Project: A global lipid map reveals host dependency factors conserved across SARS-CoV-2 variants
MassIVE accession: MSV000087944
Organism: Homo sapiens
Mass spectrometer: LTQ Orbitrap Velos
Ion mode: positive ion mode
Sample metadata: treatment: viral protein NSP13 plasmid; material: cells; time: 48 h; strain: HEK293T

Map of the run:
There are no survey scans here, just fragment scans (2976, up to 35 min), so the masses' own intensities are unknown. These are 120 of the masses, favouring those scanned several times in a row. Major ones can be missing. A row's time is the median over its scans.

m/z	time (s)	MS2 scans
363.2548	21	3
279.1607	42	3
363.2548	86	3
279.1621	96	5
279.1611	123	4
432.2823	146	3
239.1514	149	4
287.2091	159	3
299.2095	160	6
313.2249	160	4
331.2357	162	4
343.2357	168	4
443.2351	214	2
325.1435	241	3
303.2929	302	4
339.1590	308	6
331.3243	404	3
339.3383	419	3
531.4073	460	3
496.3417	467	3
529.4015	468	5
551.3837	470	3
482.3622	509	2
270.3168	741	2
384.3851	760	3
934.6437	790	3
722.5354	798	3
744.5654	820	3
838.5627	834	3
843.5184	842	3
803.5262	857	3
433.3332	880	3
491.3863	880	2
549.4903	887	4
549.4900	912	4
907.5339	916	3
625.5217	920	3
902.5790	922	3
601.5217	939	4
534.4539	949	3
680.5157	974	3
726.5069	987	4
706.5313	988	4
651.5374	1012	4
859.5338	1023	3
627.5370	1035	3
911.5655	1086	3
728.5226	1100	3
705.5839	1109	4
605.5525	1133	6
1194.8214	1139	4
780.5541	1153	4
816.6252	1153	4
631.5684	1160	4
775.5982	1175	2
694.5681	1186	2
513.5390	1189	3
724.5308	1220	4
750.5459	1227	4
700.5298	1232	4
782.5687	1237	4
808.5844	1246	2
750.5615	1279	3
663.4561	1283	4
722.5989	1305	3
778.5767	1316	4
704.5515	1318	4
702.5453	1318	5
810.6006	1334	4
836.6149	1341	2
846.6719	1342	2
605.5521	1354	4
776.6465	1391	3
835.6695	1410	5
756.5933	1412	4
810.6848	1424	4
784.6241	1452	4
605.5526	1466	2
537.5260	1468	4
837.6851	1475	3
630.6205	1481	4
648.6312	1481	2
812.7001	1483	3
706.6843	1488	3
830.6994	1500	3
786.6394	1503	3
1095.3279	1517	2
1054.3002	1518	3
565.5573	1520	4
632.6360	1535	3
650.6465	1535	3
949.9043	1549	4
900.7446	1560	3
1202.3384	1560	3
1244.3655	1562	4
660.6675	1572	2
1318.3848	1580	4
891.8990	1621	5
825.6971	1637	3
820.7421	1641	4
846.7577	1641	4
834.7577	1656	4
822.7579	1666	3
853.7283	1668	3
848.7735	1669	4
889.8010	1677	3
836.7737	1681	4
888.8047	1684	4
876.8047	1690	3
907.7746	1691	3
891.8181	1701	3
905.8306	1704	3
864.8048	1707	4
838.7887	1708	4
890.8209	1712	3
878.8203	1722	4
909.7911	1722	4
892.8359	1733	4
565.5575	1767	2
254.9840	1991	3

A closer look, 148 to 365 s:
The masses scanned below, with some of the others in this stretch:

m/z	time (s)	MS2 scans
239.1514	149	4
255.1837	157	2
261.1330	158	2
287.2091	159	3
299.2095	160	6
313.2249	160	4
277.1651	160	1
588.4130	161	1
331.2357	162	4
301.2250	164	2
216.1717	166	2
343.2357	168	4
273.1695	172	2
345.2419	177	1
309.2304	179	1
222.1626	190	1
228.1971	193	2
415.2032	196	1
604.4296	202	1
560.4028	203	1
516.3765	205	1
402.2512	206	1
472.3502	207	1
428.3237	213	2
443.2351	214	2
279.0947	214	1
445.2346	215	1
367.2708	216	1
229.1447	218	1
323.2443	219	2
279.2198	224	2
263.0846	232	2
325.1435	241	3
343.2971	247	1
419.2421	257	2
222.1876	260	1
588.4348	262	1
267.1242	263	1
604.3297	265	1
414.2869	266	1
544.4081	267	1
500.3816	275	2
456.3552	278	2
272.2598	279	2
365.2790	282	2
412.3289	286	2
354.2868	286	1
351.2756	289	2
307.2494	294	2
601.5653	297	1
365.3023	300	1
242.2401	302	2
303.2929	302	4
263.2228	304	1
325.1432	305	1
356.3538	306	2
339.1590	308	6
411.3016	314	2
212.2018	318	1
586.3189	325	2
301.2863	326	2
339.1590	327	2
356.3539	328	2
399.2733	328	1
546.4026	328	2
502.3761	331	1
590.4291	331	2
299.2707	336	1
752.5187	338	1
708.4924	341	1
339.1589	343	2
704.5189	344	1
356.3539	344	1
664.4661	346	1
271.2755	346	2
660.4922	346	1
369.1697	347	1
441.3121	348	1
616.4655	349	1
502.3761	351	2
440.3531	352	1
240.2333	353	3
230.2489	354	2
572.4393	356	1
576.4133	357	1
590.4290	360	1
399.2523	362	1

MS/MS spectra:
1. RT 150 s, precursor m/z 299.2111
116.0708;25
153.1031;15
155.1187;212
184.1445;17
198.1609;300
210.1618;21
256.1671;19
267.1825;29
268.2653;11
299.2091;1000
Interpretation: By mass alone: 155.1187 C8H15N2O+, 153.1031 C8H13N2O+. Formula: undetermined. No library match.

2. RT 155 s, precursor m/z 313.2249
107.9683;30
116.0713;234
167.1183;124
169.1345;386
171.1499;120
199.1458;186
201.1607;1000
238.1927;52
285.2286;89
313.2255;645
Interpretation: Tentative formulas, best first: C15H29N4O3+, score 0.66. If right, neutral C15H28N4O3, [M+H]+. Assuming C15H29N4O3+: fragment formulas: 201.1607 C10H21N2O2+, 199.1458 C10H19N2O2+, 169.1345 C9H17N2O+, 116.0713 C5H10NO2+. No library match.

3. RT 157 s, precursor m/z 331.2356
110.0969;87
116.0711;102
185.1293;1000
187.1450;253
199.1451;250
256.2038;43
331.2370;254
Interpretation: By mass alone: 116.0711 C5H10NO2+, 110.0969 C7H12N+. Tentative formulas, best first: C15H31N4O4+, score 0.77. If right, neutral C15H30N4O4, [M+H]+. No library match.

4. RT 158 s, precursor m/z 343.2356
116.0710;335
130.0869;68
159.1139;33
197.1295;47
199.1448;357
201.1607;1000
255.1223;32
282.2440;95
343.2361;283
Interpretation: By mass alone: 130.0869 C6H12NO2+, 116.0710 C5H10NO2+. Tentative formulas, best first: C16H31N4O4+, score 0.32. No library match.

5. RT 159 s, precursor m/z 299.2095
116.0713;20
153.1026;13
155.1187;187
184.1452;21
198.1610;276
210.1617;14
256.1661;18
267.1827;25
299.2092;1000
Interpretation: By mass alone: 155.1187 C8H15N2O+, 116.0713 C5H10NO2+. Tentative formulas, best first: C14H27N4O3+, score 0.15. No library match.

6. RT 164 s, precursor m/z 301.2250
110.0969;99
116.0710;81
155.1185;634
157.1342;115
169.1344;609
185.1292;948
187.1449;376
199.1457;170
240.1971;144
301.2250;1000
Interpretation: By mass alone: 169.1344 C9H17N2O+, 157.1342 C8H17N2O+, 155.1185 C8H15N2O+, 116.0710 C5H10NO2+, 110.0969 C7H12N+. Tentative formulas, best first: C14H29N4O3+, score 0.45. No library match.

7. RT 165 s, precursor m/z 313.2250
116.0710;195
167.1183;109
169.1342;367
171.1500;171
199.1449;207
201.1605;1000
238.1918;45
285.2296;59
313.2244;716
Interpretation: By mass alone: 171.1500 C9H19N2O+, 169.1342 C9H17N2O+, 167.1183 C9H15N2O+, 116.0710 C5H10NO2+. Tentative formulas, best first: C15H29N4O3+, score 0.61. If right, neutral C15H28N4O3, [M+H]+. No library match.

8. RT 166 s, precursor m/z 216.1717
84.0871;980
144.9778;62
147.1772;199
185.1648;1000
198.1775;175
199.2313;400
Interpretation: Composition C10H22N3O2+; not identified further. A better scan would help confirm this. Much of the strong signal is not assigned to this ion.

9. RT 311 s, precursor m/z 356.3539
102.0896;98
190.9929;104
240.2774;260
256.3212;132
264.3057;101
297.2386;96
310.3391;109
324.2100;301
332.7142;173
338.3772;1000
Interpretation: Tentative composition C22H46NO2+. Much of the strong signal is not assigned to this ion.

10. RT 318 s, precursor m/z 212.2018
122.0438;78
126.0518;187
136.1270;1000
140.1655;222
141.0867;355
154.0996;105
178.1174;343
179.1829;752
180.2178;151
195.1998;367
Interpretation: Tentative composition C13H26NO+. Much of the strong signal is not assigned to this ion.

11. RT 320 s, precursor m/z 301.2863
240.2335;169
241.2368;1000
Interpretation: Tentative composition C17H37N2O2+. Much of the strong signal is not assigned to this ion.

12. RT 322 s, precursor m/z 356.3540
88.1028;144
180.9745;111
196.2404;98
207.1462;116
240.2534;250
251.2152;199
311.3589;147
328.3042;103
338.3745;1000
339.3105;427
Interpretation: Composition C22H46NO2+; not identified further. A better scan would help confirm this. Much of the strong signal is not assigned to this ion.

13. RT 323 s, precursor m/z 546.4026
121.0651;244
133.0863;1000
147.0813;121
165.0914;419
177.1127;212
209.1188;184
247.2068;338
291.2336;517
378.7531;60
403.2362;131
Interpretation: Assigned ions: 291.2336 C19H31O2+, 165.0914 C10H13O2+. [M+NH4]+ of C29H52O8; a weak lead is CCCCCCCCCc1ccc(OCCOCCOCCOCCOCCOCCOCCO)cc1 or something close to it. Confidence 0.51.
Ranked candidates for C29H52O8 [M+NH4]+: CCCCCCCCCc1ccc(OCCOCCOCCOCCOCCOCCOCCO)cc1 (0.21) | CCCCCCC(C)(C)c1ccc(OCCOCCOCCOCCOCCOCCOCCO)cc1 (0.17) | something else (0.62)

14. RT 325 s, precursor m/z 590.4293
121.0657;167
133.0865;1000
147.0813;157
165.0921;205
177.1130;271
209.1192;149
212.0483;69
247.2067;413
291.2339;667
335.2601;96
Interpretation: Fragment formulas: 291.2339 C19H31O2+, 247.2067 C17H27O+, 165.0921 C10H13O2+, 121.0657 C8H9O+. [M+NH4]+ of C31H56O9; a weak lead is CCCCCCCCCc1ccc(OCCOCCOCCOCCOCCOCCOCCOCCO)cc1 or something close to it. Confidence 0.52.
Ranked candidates for C31H56O9 [M+NH4]+: CCCCCCCCCc1ccc(OCCOCCOCCOCCOCCOCCOCCOCCO)cc1 (0.29) | CCC(C)CCC(CC)c1ccc(OCCOCCOCCOCCOCCOCCOCCOCCO)cc1 (0.04) | CCCCCCC(C)(C)c1ccc(OCCOCCOCCOCCOCCOCCOCCOCCO)cc1 (0.04) | CCCCC(CCCC)c1ccc(OCCOCCOCCOCCOCCOCCOCCOCCO)cc1 (0.03) | something else (0.60)

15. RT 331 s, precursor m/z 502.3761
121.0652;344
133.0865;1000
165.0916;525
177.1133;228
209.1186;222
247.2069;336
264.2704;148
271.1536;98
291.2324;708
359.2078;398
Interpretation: [M+NH4]+ of C27H48O7; a weak lead is CCCCCCCCCc1ccc(OCCOCCOCCOCCOCCOCCO)cc1 or something close to it. Confidence 0.51.
Ranked candidates for C27H48O7 [M+NH4]+: CCCCCCCCCc1ccc(OCCOCCOCCOCCOCCOCCO)cc1 (0.37) | CCCCCCC(C)(C)c1ccc(OCCOCCOCCOCCOCCOCCO)cc1 (0.29) | CCC(C)CCC(CC)c1ccc(OCCOCCOCCOCCOCCOCCO)cc1 (0.04) | something else (0.30)

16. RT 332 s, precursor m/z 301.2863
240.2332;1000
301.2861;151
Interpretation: Likely formula C17H36N2O2 ([M+H]+, ion C17H37N2O2+). A better scan would help confirm this. Confidence 0.88.
Ranked candidates for C17H36N2O2 [M+H]+: lauramidopropyl dimethylamine oxide, CCCCCCCCCCCC(=O)NCCC[N+](C)(C)[O-] (0.41) | something else (0.59)

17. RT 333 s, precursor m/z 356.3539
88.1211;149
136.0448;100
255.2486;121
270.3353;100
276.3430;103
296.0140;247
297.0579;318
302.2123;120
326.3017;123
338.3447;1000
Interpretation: Composition C22H46NO2+; not identified further. Much of the strong signal is not assigned to this ion.

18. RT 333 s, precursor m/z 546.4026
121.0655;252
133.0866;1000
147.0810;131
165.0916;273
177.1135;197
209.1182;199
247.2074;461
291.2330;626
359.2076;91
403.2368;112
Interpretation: [M+NH4]+ of C29H52O8; a weak lead is CCCCCCCCCc1ccc(OCCOCCOCCOCCOCCOCCOCCO)cc1 or something close to it. Confidence 0.51.
Ranked candidates for C29H52O8 [M+NH4]+: CCCCCCCCCc1ccc(OCCOCCOCCOCCOCCOCCOCCO)cc1 (0.21) | CCCCCCC(C)(C)c1ccc(OCCOCCOCCOCCOCCOCCOCCO)cc1 (0.17) | something else (0.62)

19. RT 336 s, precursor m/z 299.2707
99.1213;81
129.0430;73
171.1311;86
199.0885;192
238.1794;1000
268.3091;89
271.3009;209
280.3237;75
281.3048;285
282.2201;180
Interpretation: Tentative composition C17H35N2O2+. A better scan would help confirm this. Much of the strong signal is not assigned to this ion.

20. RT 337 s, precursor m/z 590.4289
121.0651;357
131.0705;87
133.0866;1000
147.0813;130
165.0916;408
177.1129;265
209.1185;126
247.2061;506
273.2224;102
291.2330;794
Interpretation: [M+NH4]+ of C31H56O9; a weak lead is CCCCCCCCCc1ccc(OCCOCCOCCOCCOCCOCCOCCOCCO)cc1 or something close to it. Confidence 0.52.
Ranked candidates for C31H56O9 [M+NH4]+: CCCCCCCCCc1ccc(OCCOCCOCCOCCOCCOCCOCCOCCO)cc1 (0.29) | CCC(C)CCC(CC)c1ccc(OCCOCCOCCOCCOCCOCCOCCOCCO)cc1 (0.04) | CCCCCCC(C)(C)c1ccc(OCCOCCOCCOCCOCCOCCOCCOCCO)cc1 (0.04) | CCCCC(CCCC)c1ccc(OCCOCCOCCOCCOCCOCCOCCOCCO)cc1 (0.03) | something else (0.60)

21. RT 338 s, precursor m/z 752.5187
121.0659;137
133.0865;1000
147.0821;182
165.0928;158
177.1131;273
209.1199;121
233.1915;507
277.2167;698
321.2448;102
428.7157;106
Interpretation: Assigned ions: 277.2167 C18H29O2+, 233.1915 C16H25O+, 133.0865 C6H13O3+. [M+NH4]+ of C38H70O13; a weak lead is CC(C)(C)CC(C)(C)c1ccc(OCCOCCOCCOCCOCCOCCOCCOCCOCCOCCOCCOCCO)cc1 or something close to it. Confidence 0.51.
Ranked candidates for C38H70O13 [M+NH4]+: CC(C)(C)CC(C)(C)c1ccc(OCCOCCOCCOCCOCCOCCOCCOCCOCCOCCOCCOCCO)cc1 (0.42) | CCCCCCCCc1ccc(OCCOCCOCCOCCOCCOCCOCCOCCOCCOCCOCCOCCO)cc1 (0.17) | something else (0.41)

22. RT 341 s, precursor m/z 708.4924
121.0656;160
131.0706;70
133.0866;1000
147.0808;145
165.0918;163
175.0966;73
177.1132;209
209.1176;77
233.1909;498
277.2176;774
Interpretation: Assigned product ions: 277.2176 C18H29O2+, 233.1909 C16H25O+, 177.1132 C8H17O4+, 133.0866 C6H13O3+. Likely formula C36H66O12 ([M+NH4]+, ion C36H70NO12+). Confidence 0.88.
Ranked candidates for C36H66O12 [M+NH4]+: Octoxynol-11, CC(C)(C)CC(C)(C)c1ccc(OCCOCCOCCOCCOCCOCCOCCOCCOCCOCCOCCO)cc1 (0.44) | CCCCCCCCc1ccc(OCCOCCOCCOCCOCCOCCOCCOCCOCCOCCOCCO)cc1 (0.20) | something else (0.36)

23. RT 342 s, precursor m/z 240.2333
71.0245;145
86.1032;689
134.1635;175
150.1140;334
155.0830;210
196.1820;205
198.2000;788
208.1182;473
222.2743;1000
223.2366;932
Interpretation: Tentative composition C15H30NO+. A better scan would help confirm this. Much of the strong signal is not assigned to this ion.

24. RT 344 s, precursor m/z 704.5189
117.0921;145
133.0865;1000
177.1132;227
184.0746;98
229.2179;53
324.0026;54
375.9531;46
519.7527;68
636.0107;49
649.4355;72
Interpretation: [M+NH4]+ of C34H70O13; a weak lead is CCCCCCCCCCOCCOCCOCCOCCOCCOCCOCCOCCOCCOCCOCCOCCO or something close to it. Confidence 0.53.

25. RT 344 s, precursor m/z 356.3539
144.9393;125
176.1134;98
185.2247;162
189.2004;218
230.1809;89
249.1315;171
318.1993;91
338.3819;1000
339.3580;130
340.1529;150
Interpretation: Tentative composition C22H46NO2+. Much of the strong signal is not assigned to this ion.

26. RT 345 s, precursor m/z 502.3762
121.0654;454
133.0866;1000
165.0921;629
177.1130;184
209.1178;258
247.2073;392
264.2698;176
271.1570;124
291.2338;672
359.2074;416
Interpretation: [M+NH4]+ of C27H48O7; a weak lead is CCCCCCCCCc1ccc(OCCOCCOCCOCCOCCOCCO)cc1 or something close to it. Confidence 0.51.
Ranked candidates for C27H48O7 [M+NH4]+: CCCCCCCCCc1ccc(OCCOCCOCCOCCOCCOCCO)cc1 (0.37) | CCCCCCC(C)(C)c1ccc(OCCOCCOCCOCCOCCOCCO)cc1 (0.29) | CCC(C)CCC(CC)c1ccc(OCCOCCOCCOCCOCCOCCO)cc1 (0.04) | something else (0.30)

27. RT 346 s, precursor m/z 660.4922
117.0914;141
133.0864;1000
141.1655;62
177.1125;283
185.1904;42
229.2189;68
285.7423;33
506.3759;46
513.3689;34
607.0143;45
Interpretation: [M+NH4]+ of C32H66O12; a weak lead is CCCCCCCCCCOCCOCCOCCOCCOCCOCCOCCOCCOCCOCCOCCO or something close to it. Confidence 0.65.

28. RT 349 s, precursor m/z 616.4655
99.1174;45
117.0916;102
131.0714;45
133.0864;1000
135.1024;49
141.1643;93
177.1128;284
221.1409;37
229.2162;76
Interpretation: Assigned ions: 177.1128 C8H17O4+, 133.0864 C6H13O3+, 117.0916 C6H13O2+. [M+NH4]+ of C30H62O11; a weak lead is CCCCCCCCCCOCCOCCOCCOCCOCCOCCOCCOCCOCCOCCO or something close to it. Confidence 0.58. Class: Organooxygen compounds.

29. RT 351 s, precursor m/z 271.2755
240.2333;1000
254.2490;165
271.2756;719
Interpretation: Losses from the precursor: NH3 to 254.2490, CH5N to 240.2333. [M+H]+ of C16H34N2O; a weak lead is N-[3-(methylamino)propyl]dodecanamide, CCCCCCCCCCCC(=O)NCCCNC or something close to it. Confidence 0.67.

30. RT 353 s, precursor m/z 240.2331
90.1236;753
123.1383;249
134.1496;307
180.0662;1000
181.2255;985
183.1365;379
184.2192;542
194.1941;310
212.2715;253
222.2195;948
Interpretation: Tentative composition C15H30NO+. Much of the strong signal is not assigned to this ion.

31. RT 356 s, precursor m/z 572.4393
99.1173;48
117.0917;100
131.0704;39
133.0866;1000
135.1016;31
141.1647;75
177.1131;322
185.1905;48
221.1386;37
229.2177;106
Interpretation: [M+NH4]+ of C28H58O10; a weak lead is CCCCCCCCCCOCCOCCOCCOCCOCCOCCOCCOCCOCCO or something close to it. Confidence 0.50. Class: Organooxygen compounds.

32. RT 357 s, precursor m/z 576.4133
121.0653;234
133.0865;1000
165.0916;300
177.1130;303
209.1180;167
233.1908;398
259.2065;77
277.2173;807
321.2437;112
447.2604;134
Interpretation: Assigned product ions: 277.2173 C18H29O2+, 233.1908 C16H25O+, 177.1130 C8H17O4+, 133.0865 C6H13O3+. [M+NH4]+ of C30H54O9; best candidate, uncertain: Anapoe-X-114, CC(C)(C)CC(C)(C)c1ccc(OCCOCCOCCOCCOCCOCCOCCOCCO)cc1. Confidence 0.61.
Ranked candidates for C30H54O9 [M+NH4]+: Anapoe-X-114, CC(C)(C)CC(C)(C)c1ccc(OCCOCCOCCOCCOCCOCCOCCOCCO)cc1 (0.61) | something else (0.39)

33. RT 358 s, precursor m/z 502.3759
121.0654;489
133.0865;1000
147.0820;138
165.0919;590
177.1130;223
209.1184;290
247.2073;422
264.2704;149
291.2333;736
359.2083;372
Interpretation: [M+NH4]+ of C27H48O7; a weak lead is CCCCCCCCCc1ccc(OCCOCCOCCOCCOCCOCCO)cc1 or something close to it. Confidence 0.51.
Ranked candidates for C27H48O7 [M+NH4]+: CCCCCCCCCc1ccc(OCCOCCOCCOCCOCCOCCO)cc1 (0.37) | CCCCCCC(C)(C)c1ccc(OCCOCCOCCOCCOCCOCCO)cc1 (0.29) | CCC(C)CCC(CC)c1ccc(OCCOCCOCCOCCOCCOCCO)cc1 (0.04) | something else (0.30)

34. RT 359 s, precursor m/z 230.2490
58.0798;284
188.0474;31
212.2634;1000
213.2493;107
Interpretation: Tentative composition C14H32NO+. Much of the strong signal is not assigned to this ion.

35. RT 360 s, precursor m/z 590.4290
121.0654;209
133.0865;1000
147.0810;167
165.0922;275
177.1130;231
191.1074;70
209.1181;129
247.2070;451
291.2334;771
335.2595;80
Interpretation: Fragments: 291.2334 C19H31O2+, 247.2070 C17H27O+, 165.0922 C10H13O2+, 121.0654 C8H9O+. [M+NH4]+ of C31H56O9; a weak lead is CCCCCCCCCc1ccc(OCCOCCOCCOCCOCCOCCOCCOCCO)cc1 or something close to it. Confidence 0.52.
Ranked candidates for C31H56O9 [M+NH4]+: CCCCCCCCCc1ccc(OCCOCCOCCOCCOCCOCCOCCOCCO)cc1 (0.29) | CCC(C)CCC(CC)c1ccc(OCCOCCOCCOCCOCCOCCOCCOCCO)cc1 (0.04) | CCCCCCC(C)(C)c1ccc(OCCOCCOCCOCCOCCOCCOCCOCCO)cc1 (0.04) | CCCCC(CCCC)c1ccc(OCCOCCOCCOCCOCCOCCOCCOCCO)cc1 (0.03) | something else (0.60)

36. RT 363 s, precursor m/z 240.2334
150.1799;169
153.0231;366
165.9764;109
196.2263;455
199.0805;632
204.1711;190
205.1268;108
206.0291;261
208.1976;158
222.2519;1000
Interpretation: Tentative composition C15H30NO+. A better scan would help confirm this. Much of the strong signal is not assigned to this ion.

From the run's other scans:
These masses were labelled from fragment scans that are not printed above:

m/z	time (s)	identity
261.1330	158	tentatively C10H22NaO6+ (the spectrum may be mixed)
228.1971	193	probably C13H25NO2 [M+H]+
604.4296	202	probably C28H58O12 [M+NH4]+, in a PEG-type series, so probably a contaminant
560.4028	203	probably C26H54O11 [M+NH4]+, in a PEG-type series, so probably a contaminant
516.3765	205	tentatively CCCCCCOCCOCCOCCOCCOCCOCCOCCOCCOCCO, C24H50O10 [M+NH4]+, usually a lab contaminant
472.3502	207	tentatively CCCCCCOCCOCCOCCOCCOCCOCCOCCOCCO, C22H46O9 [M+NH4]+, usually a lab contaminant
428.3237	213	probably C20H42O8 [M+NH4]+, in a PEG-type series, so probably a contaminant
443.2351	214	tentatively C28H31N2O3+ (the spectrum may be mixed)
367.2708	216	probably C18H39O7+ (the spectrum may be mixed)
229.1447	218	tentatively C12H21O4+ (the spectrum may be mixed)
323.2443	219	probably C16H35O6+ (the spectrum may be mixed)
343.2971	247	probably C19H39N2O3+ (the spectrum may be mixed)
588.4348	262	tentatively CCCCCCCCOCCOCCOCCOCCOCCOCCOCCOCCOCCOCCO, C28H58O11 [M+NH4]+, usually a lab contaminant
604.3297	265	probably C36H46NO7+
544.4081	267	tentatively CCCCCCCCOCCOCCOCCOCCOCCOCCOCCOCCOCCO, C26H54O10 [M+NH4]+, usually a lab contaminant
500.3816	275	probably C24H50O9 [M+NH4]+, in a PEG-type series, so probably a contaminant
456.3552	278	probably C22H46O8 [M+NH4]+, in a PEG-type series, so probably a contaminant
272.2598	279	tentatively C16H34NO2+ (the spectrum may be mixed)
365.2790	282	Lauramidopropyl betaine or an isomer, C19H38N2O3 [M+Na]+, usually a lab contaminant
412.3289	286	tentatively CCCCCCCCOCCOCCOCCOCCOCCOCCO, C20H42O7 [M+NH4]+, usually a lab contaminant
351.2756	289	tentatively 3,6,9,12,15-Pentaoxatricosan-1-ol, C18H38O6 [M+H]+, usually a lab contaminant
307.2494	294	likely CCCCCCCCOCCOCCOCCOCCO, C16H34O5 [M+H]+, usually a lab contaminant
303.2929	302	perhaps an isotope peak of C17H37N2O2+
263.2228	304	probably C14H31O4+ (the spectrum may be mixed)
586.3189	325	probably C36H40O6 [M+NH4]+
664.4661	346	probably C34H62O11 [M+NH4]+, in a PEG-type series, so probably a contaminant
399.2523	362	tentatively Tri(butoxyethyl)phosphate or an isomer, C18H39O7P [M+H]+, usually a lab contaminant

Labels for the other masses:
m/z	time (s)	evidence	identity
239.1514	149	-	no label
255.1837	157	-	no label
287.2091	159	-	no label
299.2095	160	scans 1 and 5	no label
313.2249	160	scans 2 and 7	no label
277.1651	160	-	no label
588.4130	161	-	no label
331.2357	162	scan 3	no label
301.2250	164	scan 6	no label
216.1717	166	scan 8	probably C10H22N3O2+ (the spectrum may be mixed)
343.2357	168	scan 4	no label
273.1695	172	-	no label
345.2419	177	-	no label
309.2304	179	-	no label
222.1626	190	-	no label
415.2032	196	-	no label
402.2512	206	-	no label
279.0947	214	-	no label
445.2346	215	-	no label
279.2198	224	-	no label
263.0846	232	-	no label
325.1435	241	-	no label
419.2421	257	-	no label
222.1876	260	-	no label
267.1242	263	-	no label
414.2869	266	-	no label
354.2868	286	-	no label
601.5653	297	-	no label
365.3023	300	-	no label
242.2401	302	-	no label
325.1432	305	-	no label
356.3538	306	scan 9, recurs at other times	tentatively C22H46NO2+ (the spectrum may be mixed) (perhaps background, or a peak's tail)
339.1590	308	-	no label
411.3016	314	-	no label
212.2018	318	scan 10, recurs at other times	tentatively C13H26NO+ (the spectrum may be mixed) (perhaps background, or a peak's tail)
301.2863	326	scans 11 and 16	probably C17H36N2O2 [M+H]+
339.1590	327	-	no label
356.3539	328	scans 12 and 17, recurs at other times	probably C22H46NO2+ (the spectrum may be mixed) (perhaps background, or a peak's tail)
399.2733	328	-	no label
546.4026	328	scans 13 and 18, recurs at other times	tentatively CCCCCCCCCc1ccc(OCCOCCOCCOCCOCCOCCOCCO)cc1 or an isomer, C29H52O8 [M+NH4]+, usually a lab contaminant (perhaps background, or a peak's tail)
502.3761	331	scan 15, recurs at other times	tentatively CCCCCCCCCc1ccc(OCCOCCOCCOCCOCCOCCO)cc1 or an isomer, C27H48O7 [M+NH4]+, usually a lab contaminant (perhaps background, or a peak's tail)
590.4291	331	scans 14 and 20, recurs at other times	tentatively CCCCCCCCCc1ccc(OCCOCCOCCOCCOCCOCCOCCOCCO)cc1 or an isomer, C31H56O9 [M+NH4]+, usually a lab contaminant (perhaps background, or a peak's tail)
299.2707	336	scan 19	tentatively C17H35N2O2+ (the spectrum may be mixed)
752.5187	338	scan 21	tentatively CC(C)(C)CC(C)(C)c1ccc(OCCOCCOCCOCCOCCOCCOCCOCCOCCOCCOCCOCCO)cc1 or an isomer, C38H70O13 [M+NH4]+, usually a lab contaminant
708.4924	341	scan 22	probably C36H66O12 [M+NH4]+, in a PEG-type series, so probably a contaminant
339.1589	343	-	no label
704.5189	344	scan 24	tentatively CCCCCCCCCCOCCOCCOCCOCCOCCOCCOCCOCCOCCOCCOCCOCCO or an isomer, C34H70O13 [M+NH4]+, usually a lab contaminant
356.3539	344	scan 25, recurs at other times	tentatively C22H46NO2+ (the spectrum may be mixed) (perhaps background, or a peak's tail)
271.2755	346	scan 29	tentatively N-[3-(methylamino)propyl]dodecanamide or an isomer, C16H34N2O [M+H]+, usually a lab contaminant
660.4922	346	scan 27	tentatively CCCCCCCCCCOCCOCCOCCOCCOCCOCCOCCOCCOCCOCCOCCO or an isomer, C32H66O12 [M+NH4]+, usually a lab contaminant
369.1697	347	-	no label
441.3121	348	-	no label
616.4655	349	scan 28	tentatively CCCCCCCCCCOCCOCCOCCOCCOCCOCCOCCOCCOCCOCCO or an isomer, C30H62O11 [M+NH4]+, usually a lab contaminant
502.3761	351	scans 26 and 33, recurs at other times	tentatively CCCCCCCCCc1ccc(OCCOCCOCCOCCOCCOCCO)cc1 or an isomer, C27H48O7 [M+NH4]+, usually a lab contaminant (perhaps background, or a peak's tail)
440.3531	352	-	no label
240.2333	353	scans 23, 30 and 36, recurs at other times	tentatively C15H30NO+ (the spectrum may be mixed) (perhaps background, or a peak's tail)
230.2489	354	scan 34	tentatively C14H32NO+ (the spectrum may be mixed)
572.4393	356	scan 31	tentatively CCCCCCCCCCOCCOCCOCCOCCOCCOCCOCCOCCOCCO or an isomer, C28H58O10 [M+NH4]+, usually a lab contaminant
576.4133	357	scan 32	tentatively Anapoe-X-114, C30H54O9 [M+NH4]+, usually a lab contaminant
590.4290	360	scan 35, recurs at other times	tentatively CCCCCCCCCc1ccc(OCCOCCOCCOCCOCCOCCOCCOCCO)cc1 or an isomer, C31H56O9 [M+NH4]+, usually a lab contaminant (perhaps background, or a peak's tail)